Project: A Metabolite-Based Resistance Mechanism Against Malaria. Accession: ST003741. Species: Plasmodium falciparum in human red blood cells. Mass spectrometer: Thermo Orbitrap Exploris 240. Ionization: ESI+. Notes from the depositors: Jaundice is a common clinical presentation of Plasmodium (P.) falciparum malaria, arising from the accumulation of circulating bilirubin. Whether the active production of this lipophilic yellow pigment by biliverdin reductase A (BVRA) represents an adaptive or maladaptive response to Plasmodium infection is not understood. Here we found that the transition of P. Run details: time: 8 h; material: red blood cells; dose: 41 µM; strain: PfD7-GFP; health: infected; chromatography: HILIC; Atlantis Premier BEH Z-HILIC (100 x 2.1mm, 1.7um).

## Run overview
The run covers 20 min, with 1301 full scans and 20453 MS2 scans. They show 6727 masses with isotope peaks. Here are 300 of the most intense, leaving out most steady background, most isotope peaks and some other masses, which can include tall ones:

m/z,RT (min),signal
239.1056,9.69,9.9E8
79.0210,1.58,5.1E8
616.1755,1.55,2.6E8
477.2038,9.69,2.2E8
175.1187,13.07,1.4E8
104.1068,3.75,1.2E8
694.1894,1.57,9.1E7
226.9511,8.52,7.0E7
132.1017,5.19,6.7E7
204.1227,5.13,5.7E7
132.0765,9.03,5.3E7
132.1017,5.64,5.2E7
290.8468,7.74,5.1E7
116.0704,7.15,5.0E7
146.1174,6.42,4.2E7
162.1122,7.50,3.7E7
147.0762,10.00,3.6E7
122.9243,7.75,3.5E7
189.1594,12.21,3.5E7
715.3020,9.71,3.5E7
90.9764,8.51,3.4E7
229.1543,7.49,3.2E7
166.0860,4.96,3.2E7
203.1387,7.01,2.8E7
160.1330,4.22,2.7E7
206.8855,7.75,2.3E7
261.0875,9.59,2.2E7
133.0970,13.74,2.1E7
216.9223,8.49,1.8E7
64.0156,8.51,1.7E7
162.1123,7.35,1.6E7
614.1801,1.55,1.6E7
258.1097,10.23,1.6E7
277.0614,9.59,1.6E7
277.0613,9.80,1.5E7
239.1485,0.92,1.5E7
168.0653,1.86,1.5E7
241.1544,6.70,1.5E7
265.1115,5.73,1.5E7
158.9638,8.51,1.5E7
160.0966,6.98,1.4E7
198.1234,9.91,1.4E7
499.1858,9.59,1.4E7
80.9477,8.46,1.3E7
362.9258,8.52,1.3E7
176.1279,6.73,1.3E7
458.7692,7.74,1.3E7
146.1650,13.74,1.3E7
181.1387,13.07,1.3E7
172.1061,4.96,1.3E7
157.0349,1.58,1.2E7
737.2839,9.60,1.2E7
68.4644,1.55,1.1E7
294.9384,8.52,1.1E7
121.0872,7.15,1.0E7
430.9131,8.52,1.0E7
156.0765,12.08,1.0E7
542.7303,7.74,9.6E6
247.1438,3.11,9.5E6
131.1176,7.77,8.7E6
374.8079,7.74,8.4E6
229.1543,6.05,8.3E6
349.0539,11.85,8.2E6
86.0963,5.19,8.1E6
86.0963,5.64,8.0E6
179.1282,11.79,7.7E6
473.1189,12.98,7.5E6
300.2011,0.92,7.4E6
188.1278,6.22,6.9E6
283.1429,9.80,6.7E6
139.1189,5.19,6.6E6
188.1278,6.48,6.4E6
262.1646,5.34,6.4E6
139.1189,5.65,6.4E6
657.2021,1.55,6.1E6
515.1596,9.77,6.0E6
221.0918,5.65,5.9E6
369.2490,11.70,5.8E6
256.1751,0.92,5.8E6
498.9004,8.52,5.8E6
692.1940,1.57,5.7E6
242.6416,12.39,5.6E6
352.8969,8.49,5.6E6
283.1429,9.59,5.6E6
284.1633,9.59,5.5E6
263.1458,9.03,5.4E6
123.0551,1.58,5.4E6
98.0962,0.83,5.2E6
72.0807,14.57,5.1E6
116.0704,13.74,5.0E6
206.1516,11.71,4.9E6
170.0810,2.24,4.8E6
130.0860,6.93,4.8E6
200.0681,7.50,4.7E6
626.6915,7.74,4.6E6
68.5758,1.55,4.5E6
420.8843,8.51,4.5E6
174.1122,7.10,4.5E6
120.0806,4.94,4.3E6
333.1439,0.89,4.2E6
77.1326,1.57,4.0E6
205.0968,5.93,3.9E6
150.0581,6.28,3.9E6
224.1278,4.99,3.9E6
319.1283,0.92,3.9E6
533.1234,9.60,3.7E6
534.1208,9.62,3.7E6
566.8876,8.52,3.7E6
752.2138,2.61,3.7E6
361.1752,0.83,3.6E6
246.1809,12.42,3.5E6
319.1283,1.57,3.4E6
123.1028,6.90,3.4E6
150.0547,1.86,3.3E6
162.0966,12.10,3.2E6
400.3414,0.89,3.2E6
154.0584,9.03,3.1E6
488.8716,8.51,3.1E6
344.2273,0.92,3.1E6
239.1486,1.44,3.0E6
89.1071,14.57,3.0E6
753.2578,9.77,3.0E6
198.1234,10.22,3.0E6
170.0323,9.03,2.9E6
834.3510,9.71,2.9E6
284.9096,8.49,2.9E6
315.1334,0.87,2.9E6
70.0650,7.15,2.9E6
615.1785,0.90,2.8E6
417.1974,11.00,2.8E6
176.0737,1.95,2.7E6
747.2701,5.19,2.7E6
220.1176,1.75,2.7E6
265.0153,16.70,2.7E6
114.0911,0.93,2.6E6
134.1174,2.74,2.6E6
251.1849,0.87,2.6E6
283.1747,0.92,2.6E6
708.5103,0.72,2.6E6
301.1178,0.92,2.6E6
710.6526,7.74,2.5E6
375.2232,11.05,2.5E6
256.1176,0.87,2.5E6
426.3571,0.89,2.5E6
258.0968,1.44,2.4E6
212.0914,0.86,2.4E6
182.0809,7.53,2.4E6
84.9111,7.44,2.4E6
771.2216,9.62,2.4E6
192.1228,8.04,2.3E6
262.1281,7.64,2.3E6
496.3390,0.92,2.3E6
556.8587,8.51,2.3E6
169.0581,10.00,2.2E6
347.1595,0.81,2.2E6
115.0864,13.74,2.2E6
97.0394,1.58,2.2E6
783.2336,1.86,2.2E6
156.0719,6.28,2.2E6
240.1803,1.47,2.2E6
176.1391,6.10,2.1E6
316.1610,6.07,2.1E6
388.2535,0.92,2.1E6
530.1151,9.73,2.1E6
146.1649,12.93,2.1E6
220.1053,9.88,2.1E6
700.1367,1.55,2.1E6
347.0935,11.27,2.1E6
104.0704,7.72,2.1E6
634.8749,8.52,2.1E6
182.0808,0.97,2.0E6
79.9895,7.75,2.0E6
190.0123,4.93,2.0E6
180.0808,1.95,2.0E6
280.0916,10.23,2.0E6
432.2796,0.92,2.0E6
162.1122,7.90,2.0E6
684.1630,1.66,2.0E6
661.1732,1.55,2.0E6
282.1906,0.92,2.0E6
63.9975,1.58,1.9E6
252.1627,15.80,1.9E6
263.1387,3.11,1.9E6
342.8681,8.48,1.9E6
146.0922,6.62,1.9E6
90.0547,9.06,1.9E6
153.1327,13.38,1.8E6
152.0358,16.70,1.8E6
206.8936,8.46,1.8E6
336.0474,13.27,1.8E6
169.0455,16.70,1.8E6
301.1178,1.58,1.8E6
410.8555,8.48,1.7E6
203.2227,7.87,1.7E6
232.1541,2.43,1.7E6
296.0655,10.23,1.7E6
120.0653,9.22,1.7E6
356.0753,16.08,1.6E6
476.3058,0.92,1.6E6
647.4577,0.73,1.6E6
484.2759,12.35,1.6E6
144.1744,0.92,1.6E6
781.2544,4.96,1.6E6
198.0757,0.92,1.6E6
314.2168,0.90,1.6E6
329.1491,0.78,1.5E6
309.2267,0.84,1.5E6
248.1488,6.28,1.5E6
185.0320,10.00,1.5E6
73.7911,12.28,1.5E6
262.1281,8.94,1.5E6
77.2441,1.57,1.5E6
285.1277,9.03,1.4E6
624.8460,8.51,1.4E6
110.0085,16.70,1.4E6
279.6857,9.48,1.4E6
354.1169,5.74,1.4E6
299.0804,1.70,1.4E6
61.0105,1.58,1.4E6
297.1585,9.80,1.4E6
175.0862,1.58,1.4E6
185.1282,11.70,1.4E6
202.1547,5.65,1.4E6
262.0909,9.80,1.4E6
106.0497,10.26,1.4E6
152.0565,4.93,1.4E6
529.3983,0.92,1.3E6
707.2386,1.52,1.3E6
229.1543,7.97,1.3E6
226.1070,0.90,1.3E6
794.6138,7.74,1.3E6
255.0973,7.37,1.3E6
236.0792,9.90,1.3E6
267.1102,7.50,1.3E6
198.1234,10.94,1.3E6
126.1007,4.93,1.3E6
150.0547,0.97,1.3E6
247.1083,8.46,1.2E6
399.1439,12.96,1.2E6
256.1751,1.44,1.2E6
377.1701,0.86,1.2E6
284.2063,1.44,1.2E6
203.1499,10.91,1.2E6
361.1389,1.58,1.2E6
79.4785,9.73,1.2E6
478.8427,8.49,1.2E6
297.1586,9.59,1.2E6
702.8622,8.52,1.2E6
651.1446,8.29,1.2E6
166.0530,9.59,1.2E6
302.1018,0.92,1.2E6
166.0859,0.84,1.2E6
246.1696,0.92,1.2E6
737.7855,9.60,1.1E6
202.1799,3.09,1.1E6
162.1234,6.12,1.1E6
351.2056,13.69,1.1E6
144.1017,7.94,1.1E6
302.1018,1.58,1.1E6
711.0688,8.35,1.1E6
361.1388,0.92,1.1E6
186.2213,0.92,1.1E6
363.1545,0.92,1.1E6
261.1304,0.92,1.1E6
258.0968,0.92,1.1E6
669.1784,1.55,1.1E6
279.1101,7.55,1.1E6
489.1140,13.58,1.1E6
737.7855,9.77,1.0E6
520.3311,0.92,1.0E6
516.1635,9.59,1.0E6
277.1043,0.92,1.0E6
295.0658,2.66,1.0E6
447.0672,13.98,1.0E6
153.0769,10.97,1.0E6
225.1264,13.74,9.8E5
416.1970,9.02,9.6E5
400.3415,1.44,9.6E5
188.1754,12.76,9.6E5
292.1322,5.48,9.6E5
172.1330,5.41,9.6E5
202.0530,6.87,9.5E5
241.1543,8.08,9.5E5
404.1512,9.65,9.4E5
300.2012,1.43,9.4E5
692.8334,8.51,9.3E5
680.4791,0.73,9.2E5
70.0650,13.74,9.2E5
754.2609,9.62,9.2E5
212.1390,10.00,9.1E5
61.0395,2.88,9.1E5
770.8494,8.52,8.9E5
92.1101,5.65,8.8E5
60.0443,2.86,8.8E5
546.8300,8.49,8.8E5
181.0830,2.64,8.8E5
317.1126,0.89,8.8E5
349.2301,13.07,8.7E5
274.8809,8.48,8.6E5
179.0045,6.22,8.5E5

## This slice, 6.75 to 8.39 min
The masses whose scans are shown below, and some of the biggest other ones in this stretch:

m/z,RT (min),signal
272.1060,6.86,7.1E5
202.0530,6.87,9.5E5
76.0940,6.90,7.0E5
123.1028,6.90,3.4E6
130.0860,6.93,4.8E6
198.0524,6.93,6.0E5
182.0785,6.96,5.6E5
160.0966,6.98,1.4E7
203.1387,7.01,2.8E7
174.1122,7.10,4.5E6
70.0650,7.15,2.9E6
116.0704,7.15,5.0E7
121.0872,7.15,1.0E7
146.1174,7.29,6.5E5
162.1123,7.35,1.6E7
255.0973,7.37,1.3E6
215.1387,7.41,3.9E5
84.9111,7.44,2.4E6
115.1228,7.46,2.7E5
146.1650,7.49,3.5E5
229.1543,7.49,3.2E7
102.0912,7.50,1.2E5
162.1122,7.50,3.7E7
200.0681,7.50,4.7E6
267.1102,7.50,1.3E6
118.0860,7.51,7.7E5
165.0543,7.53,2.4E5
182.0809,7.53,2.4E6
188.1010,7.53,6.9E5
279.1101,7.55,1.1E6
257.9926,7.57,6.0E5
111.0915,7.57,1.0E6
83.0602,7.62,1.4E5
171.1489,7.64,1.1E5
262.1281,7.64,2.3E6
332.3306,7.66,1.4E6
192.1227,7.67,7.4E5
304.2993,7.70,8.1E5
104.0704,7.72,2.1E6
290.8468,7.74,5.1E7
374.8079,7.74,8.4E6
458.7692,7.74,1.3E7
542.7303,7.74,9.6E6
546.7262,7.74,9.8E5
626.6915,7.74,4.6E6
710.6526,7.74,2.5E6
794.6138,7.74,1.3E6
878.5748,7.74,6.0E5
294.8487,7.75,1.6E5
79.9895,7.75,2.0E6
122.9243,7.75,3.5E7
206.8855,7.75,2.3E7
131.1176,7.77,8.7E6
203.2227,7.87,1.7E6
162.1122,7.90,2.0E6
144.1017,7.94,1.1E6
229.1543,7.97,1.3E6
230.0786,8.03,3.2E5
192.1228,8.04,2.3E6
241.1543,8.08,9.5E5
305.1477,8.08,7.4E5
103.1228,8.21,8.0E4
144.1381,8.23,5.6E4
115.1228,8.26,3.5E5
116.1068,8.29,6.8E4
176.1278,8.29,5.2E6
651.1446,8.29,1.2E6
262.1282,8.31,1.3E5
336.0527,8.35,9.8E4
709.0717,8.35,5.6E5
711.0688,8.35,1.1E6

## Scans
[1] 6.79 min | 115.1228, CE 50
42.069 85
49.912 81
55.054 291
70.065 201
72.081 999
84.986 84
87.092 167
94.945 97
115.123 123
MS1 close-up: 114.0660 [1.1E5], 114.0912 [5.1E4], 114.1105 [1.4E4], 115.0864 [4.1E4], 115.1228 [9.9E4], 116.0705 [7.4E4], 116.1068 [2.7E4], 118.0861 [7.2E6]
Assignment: Ion C6H15N2+, likely [M+H]+ of C6H14N2; structure open. (p = 0.72).
Ranked candidates for C6H14N2 [M+H]+:
2,4,5-trimethylimidazolidine, CC1NC(C)C(C)N1 (5%)
2-methyl-1,3-diazepane, CC1NCCCCN1 (4%)
N'-ethenylbutane-1,4-diamine, C=CNCCCCN (4%)
2-(aziridin-1-yl)-2-methylpropan-1-amine, CC(C)(CN)N1CC1 (3%)
other (84%)
Fragment ions:
55.054 C4H7+ (C2H8N2 lost)
70.065 C4H8N+ (C2H7N lost)
72.081 C4H10N+ (C2H5N lost)
87.092 C4H11N2+ (C2H4 lost)
115.123 precursor

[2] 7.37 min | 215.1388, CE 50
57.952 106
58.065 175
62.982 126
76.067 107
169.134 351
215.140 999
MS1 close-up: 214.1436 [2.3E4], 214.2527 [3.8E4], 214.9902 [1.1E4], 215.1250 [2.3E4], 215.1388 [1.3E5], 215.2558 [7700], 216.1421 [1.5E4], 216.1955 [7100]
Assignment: Ion formula C10H19N2O3+; adduct and structure open. (p = 0.94).
Fragment ions:
58.065 C3H8N+
169.134 C9H17N2O+ (CH2O2 lost)
215.140 precursor

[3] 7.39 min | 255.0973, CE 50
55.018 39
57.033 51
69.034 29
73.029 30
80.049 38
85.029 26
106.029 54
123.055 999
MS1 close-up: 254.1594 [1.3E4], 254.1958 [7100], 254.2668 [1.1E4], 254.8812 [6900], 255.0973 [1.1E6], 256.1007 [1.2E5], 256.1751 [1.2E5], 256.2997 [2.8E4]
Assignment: [M]+, C11H15N2O5, NC(=O)c1ccc[n+](C2OC(CO)C(O)C2O)c1, Nicotinamide riboside [level 2].
Fragment ions:
55.018 C3H3O+
57.033 C3H5O+
69.034 C4H5O+
73.029 C3H5O2+
80.049 C5H6N+
85.029 C4H5O2+
106.029 C6H4NO+
123.055 C6H7N2O+

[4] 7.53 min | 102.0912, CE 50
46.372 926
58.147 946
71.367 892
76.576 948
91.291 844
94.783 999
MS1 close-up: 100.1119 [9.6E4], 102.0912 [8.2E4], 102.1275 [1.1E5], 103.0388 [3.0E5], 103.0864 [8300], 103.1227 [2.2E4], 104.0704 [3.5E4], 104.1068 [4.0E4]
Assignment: Ion formula C5H12NO+; adduct and structure open. This scan alone may not settle the call. The spectrum may be mixed.

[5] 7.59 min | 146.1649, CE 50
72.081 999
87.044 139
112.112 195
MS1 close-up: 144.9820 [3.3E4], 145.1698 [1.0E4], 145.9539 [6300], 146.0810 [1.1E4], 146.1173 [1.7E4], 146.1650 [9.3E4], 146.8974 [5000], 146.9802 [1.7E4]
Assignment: Ion C7H20N3+, likely [M+H]+ of C7H19N3; structure open. (p = 0.91). Likely class: Organonitrogen compounds.
Fragment ions:
72.081 C4H10N+ (C3H10N2 lost)

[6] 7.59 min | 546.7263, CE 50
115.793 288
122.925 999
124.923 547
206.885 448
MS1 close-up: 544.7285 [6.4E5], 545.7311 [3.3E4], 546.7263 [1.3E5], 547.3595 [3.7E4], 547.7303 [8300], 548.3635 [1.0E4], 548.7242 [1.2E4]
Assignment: Likely inorganic or metal-containing ion. (p = 0.80)

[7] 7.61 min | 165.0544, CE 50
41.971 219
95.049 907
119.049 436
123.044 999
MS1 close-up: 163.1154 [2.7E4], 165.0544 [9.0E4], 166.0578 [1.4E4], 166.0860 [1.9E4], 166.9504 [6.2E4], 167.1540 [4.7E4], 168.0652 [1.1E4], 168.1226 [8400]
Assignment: Ion formula C9H9O3+; adduct and structure open. (p = 1.00).
Fragment ions:
95.049 C6H7O+ (C3H2O2 lost)
119.049 C8H7O+ (CH2O2 lost)
123.044 C7H7O2+ (C2H2O lost)

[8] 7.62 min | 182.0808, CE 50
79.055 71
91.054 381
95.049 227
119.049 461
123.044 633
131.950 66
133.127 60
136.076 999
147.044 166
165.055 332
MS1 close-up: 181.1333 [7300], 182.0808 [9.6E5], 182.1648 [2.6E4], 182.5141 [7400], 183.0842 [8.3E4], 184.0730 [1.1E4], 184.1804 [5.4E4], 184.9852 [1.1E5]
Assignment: [M+H]+, C9H11NO3, NC(Cc1ccc(O)cc1)C(=O)O, Tyrosine [level 2].
Fragment ions:
91.054 C7H7+ (C2H5NO3 lost)
95.049 C6H7O+ (C3H5NO2 lost)
119.049 C8H7O+ (CH5NO2 lost)
123.044 C7H7O2+ (C2H5NO lost)
136.076 C8H10NO+ (CH2O2 lost)
147.044 C9H7O2+ (H2O + NH3 lost)
165.055 C9H9O3+ (NH3 lost)

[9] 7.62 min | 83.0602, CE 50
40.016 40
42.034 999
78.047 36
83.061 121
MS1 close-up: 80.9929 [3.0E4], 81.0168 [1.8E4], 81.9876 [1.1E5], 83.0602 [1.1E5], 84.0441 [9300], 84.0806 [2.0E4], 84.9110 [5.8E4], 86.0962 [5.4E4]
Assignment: Ion formula C4H7N2+; adduct and structure open. (p = 1.00).
Fragment ions:
42.034 C2H4N+ (C2H3N lost)
83.061 precursor

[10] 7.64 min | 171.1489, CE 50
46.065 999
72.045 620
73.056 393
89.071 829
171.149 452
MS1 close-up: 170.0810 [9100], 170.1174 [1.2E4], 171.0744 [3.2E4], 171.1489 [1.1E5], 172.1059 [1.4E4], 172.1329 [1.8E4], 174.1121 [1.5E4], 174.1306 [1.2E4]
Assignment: Ion C9H19N2O+, likely [M+H]+ of C9H18N2O; structure open. (p = 0.91).
Ranked candidates for C9H18N2O [M+H]+:
1-Cyclohexyl-3-ethylurea, CCNC(=O)NC1CCCCC1 (15%)
3-Cyclohexyl-1,1-dimethylurea, CN(C)C(=O)NC1CCCCC1 (5%)
other (80%)
Fragment ions:
46.065 C2H8N+
72.045 C3H6NO+ (C6H13N lost)
89.071 C3H9N2O+ (C6H10 lost)
171.149 precursor

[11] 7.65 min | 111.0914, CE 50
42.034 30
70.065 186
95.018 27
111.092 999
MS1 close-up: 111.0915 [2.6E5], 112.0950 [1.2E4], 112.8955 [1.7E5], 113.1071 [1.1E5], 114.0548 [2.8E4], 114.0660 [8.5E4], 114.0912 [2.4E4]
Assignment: Ion formula C6H11N2+; adduct and structure open. (p = 0.99).
Fragment ions:
42.034 C2H4N+ (C4H7N lost)
70.065 C4H8N+ (C2H3N lost)
111.092 precursor

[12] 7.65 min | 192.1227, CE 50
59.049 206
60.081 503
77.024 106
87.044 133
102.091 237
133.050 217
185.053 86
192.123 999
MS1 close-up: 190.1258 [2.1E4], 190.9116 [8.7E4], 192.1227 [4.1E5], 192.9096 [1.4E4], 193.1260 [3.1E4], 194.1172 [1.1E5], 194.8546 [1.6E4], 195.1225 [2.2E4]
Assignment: Ion formula C8H18NO4+; adduct and structure open. (p = 1.00).
Fragment ions:
59.049 C3H7O+
60.081 C3H10N+
77.024 C2H5O3+
87.044 C4H7O2+
102.091 C5H12NO+ (C3H6O3 lost)
133.050 C5H9O4+ (C3H9N lost)
192.123 precursor

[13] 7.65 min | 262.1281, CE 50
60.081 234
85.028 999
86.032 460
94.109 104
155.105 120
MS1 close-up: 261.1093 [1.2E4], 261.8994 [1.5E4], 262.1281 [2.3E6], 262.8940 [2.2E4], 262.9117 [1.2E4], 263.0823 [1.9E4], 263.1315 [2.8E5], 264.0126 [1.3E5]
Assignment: [M+H]+ of CAR 4:1;O2, C11H19NO6 (rule-based lipid annotation).
Fragment ions:
60.081 C3H10N+
85.028 C4H5O2+

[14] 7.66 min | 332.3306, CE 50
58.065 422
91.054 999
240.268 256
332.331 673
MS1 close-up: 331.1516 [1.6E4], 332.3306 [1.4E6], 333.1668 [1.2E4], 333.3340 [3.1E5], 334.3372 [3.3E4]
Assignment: [M]+ of C23H42N: Benzyl-dimethyl-tetradecylammonium, CCCCCCCCCCCCCC[N+](C)(C)Cc1ccccc1, or an isomer much like it. (p = 0.97). Likely class: Benzene and substituted derivatives.
Fragment ions:
58.065 C3H8N+
91.054 C7H7+
240.268 C16H34N+ (C7H8 lost)
332.331 precursor

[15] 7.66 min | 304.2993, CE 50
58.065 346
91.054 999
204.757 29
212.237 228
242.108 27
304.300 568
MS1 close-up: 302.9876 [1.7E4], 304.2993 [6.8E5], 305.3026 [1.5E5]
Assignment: Ion formula C21H38N+; adduct and structure open. (p = 1.00).
Fragment ions:
58.065 C3H8N+
91.054 C7H7+
212.237 C14H30N+ (C7H8 lost)
304.300 precursor

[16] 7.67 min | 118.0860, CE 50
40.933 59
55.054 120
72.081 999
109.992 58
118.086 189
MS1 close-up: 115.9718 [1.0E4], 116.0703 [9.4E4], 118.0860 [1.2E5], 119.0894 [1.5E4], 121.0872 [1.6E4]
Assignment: Ion formula C5H12NO2+; adduct and structure open. Possibly formed in the source. (p = 1.00).
Fragment ions:
55.054 C4H7+ (CH5NO2 lost)
72.081 C4H10N+ (CH2O2 lost)
118.086 precursor

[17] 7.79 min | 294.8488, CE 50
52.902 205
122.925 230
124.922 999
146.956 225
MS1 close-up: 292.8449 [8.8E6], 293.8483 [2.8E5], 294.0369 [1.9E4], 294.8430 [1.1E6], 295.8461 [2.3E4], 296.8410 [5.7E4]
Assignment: Likely inorganic or metal-containing ion. (p = 0.65) The spectrum may be mixed.

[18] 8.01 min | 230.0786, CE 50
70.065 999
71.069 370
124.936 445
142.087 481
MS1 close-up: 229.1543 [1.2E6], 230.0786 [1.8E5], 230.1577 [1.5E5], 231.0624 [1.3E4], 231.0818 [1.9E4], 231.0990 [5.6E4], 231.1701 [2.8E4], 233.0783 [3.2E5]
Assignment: Ion formula C8H17KNO4+; adduct and structure open. Another ion of the same compound would help confirm this. (p = 0.98).
Fragment ions:
70.065 C4H8N+
142.087 C7H12NO2+

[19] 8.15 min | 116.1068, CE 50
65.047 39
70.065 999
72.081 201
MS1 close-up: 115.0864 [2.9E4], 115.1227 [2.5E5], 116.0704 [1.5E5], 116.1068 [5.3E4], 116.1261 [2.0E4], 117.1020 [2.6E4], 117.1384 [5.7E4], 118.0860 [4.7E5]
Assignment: Ion formula C6H14NO+; adduct and structure open. (p = 0.99).
Fragment ions:
70.065 C4H8N+ (C2H6O lost)
72.081 C4H10N+ (C2H4O lost)

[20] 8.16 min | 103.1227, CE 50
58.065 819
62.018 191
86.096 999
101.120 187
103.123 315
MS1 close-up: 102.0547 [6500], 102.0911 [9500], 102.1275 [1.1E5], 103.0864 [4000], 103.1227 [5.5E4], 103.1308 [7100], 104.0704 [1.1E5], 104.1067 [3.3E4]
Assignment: Ion C5H15N2+, likely [M+H]+ of C5H14N2; structure open. (p = 0.94).
Ranked candidates for C5H14N2 [M+H]+:
Dimethylaminopropylamine, CN(C)CCCN (35%)
other (65%)
Fragment ions:
58.065 C3H8N+ (C2H7N lost)
86.096 C5H12N+ (NH3 lost)

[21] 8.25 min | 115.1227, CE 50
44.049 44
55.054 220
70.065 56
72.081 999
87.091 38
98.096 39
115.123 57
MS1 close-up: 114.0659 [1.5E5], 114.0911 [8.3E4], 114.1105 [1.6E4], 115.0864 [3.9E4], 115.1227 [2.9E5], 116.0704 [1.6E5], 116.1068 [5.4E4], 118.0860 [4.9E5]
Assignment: Ion C6H15N2+, likely [M+H]+ of C6H14N2; structure open. (p = 0.74).
Ranked candidates for C6H14N2 [M+H]+:
2,4,5-trimethylimidazolidine, CC1NC(C)C(C)N1 (5%)
2-methyl-1,3-diazepane, CC1NCCCCN1 (4%)
N'-ethenylbutane-1,4-diamine, C=CNCCCCN (4%)
2-(aziridin-1-yl)-2-methylpropan-1-amine, CC(C)(CN)N1CC1 (3%)
other (84%)
Fragment ions:
44.049 C2H6N+ (C4H9N lost)
55.054 C4H7+ (C2H8N2 lost)
70.065 C4H8N+ (C2H7N lost)
72.081 C4H10N+ (C2H5N lost)
115.123 precursor

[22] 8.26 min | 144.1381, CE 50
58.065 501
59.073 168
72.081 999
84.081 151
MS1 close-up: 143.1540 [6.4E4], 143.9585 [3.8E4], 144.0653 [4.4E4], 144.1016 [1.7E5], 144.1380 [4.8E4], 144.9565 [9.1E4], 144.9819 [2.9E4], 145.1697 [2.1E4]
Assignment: Ion formula C8H18NO+; adduct and structure open. (p = 1.00).
Ranked candidates for C8H18NO [M]+:
Butyro-betaine, CCCC(=O)C[N+](C)(C)C (7%)
CC(=O)C(C)C[N+](C)(C)C (in silico) (3%)
CCC(=O)C(C)[N+](C)(C)C (in silico) (3%)
other (87%)
Fragment ions:
58.065 C3H8N+ (C5H10O lost)
72.081 C4H10N+ (C4H8O lost)
84.081 C5H10N+ (C3H8O lost)

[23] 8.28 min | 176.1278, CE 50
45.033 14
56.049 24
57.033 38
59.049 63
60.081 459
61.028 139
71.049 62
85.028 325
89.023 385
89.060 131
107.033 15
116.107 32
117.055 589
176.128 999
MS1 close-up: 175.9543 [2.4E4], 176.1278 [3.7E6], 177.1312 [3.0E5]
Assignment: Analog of Carnitine (C[N+](C)(C)CC(O)CC(=O)[O-]); mass difference +14.0157, +CH2. Likely C8H17NO3, observed as [M+H]+. Treat the relationship as a lead only.
Fragment ions:
57.033 C3H5O+
60.081 C3H10N+
61.028 C2H5O2+
71.049 C4H7O+
85.028 C4H5O2+
116.107 C6H14NO+ (C2H4O2 lost)
117.055 C5H9O3+ (C3H9N lost)
176.128 precursor

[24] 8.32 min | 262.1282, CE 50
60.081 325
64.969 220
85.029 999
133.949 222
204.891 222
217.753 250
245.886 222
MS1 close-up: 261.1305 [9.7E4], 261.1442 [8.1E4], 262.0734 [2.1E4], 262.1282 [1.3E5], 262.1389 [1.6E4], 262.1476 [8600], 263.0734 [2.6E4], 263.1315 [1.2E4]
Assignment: acylcarnitine; CAR 4:1;O2; C11H19NO6; [M+H]+.
Fragment ions:
60.081 C3H10N+
85.029 C4H5O2+

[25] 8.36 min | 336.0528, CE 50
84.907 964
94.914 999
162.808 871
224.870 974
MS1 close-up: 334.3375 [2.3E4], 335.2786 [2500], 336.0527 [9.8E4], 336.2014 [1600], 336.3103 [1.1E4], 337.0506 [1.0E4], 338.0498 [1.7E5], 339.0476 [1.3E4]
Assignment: Likely inorganic or metal-containing ion. (p = 0.65)

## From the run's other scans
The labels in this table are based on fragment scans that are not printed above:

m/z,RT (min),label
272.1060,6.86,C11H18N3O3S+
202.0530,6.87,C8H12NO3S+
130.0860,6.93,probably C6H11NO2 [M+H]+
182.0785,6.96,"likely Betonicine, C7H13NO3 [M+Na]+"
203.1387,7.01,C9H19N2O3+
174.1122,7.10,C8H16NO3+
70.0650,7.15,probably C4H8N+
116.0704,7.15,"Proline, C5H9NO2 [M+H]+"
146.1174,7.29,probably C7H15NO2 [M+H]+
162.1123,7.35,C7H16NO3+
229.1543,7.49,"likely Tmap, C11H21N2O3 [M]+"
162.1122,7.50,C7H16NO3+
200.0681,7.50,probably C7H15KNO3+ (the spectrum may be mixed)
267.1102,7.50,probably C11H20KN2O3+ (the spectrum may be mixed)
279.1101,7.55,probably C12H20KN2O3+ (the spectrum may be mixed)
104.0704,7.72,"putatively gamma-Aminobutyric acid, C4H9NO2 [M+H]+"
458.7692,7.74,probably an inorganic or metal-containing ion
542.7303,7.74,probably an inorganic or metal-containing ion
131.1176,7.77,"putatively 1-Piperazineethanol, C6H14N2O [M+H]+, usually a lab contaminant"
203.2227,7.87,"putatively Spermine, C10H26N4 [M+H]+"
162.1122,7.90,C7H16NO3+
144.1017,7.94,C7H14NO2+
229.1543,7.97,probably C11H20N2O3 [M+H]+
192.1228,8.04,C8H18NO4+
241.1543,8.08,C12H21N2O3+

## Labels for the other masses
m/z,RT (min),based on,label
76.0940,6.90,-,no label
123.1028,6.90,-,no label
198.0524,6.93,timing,probably [M+K]+ of the molecule that gives 182.0785 (likely Betonicine)
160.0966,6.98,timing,probably [M+H]+ of the molecule that gives 182.0785 (likely Betonicine)
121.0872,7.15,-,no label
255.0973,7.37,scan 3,"putatively Nicotinamide riboside, C11H15N2O5 [M]+"
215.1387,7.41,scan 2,C10H19N2O3+
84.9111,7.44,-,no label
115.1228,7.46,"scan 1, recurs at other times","probably C6H14N2 [M+H]+ (perhaps background, or a peak's tail)"
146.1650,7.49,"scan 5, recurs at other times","probably C7H19N3 [M+H]+ (perhaps background, or a peak's tail)"
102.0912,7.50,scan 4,probably C5H12NO+ (the spectrum may be mixed)
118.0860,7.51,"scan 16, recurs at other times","C5H12NO2+ (perhaps background, or a peak's tail)"
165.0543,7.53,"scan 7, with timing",probably [M+H-NH3]+ of the molecule that gives 182.0809 (putatively Tyrosine)
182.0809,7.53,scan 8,"putatively Tyrosine, C9H11NO3 [M+H]+"
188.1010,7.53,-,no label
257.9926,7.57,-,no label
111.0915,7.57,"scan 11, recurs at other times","C6H11N2+ (perhaps background, or a peak's tail)"
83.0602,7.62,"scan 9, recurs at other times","C4H7N2+ (perhaps background, or a peak's tail)"
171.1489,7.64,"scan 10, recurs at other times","probably C9H18N2O [M+H]+ (perhaps background, or a peak's tail)"
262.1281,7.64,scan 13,"CAR 4:1;O2, C11H19NO6 [M+H]+"
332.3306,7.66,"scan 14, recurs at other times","Benzyl-dimethyl-tetradecylammonium or an isomer, C23H42N [M]+, usually a lab contaminant (perhaps background, or a peak's tail)"
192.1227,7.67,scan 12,C8H18NO4+
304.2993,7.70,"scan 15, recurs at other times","C21H38N+ (perhaps background, or a peak's tail)"
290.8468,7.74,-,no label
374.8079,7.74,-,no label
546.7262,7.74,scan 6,probably an inorganic or metal-containing ion
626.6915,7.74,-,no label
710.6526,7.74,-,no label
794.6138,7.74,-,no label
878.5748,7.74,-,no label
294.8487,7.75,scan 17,probably an inorganic or metal-containing ion
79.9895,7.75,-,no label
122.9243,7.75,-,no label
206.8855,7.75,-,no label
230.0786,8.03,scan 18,probably C8H17KNO4+
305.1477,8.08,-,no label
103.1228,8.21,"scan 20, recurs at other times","probably C5H14N2 [M+H]+ (perhaps background, or a peak's tail)"
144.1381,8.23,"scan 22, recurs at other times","C8H18NO+ (perhaps background, or a peak's tail)"
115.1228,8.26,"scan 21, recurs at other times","probably C6H14N2 [M+H]+ (perhaps background, or a peak's tail)"
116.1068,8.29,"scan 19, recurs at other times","C6H14NO+ (perhaps background, or a peak's tail)"
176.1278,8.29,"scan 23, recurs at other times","probably C8H17NO3 [M+H]+ (perhaps background, or a peak's tail)"
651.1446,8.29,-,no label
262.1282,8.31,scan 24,"CAR 4:1;O2, C11H19NO6 [M+H]+"
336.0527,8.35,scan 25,probably an inorganic or metal-containing ion
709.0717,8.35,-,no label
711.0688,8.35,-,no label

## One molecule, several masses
- At 6.96 min, 3 masses probably come from one molecule, likely Betonicine (C7H13NO3): 182.0785 [M+Na]+, 160.0966 [M+H]+ and 198.0524 [M+K]+.
- At 7.53 min, 2 masses probably come from one molecule, putatively Tyrosine (C9H11NO3): 182.0809 [M+H]+ and 165.0543 [M+H-NH3]+.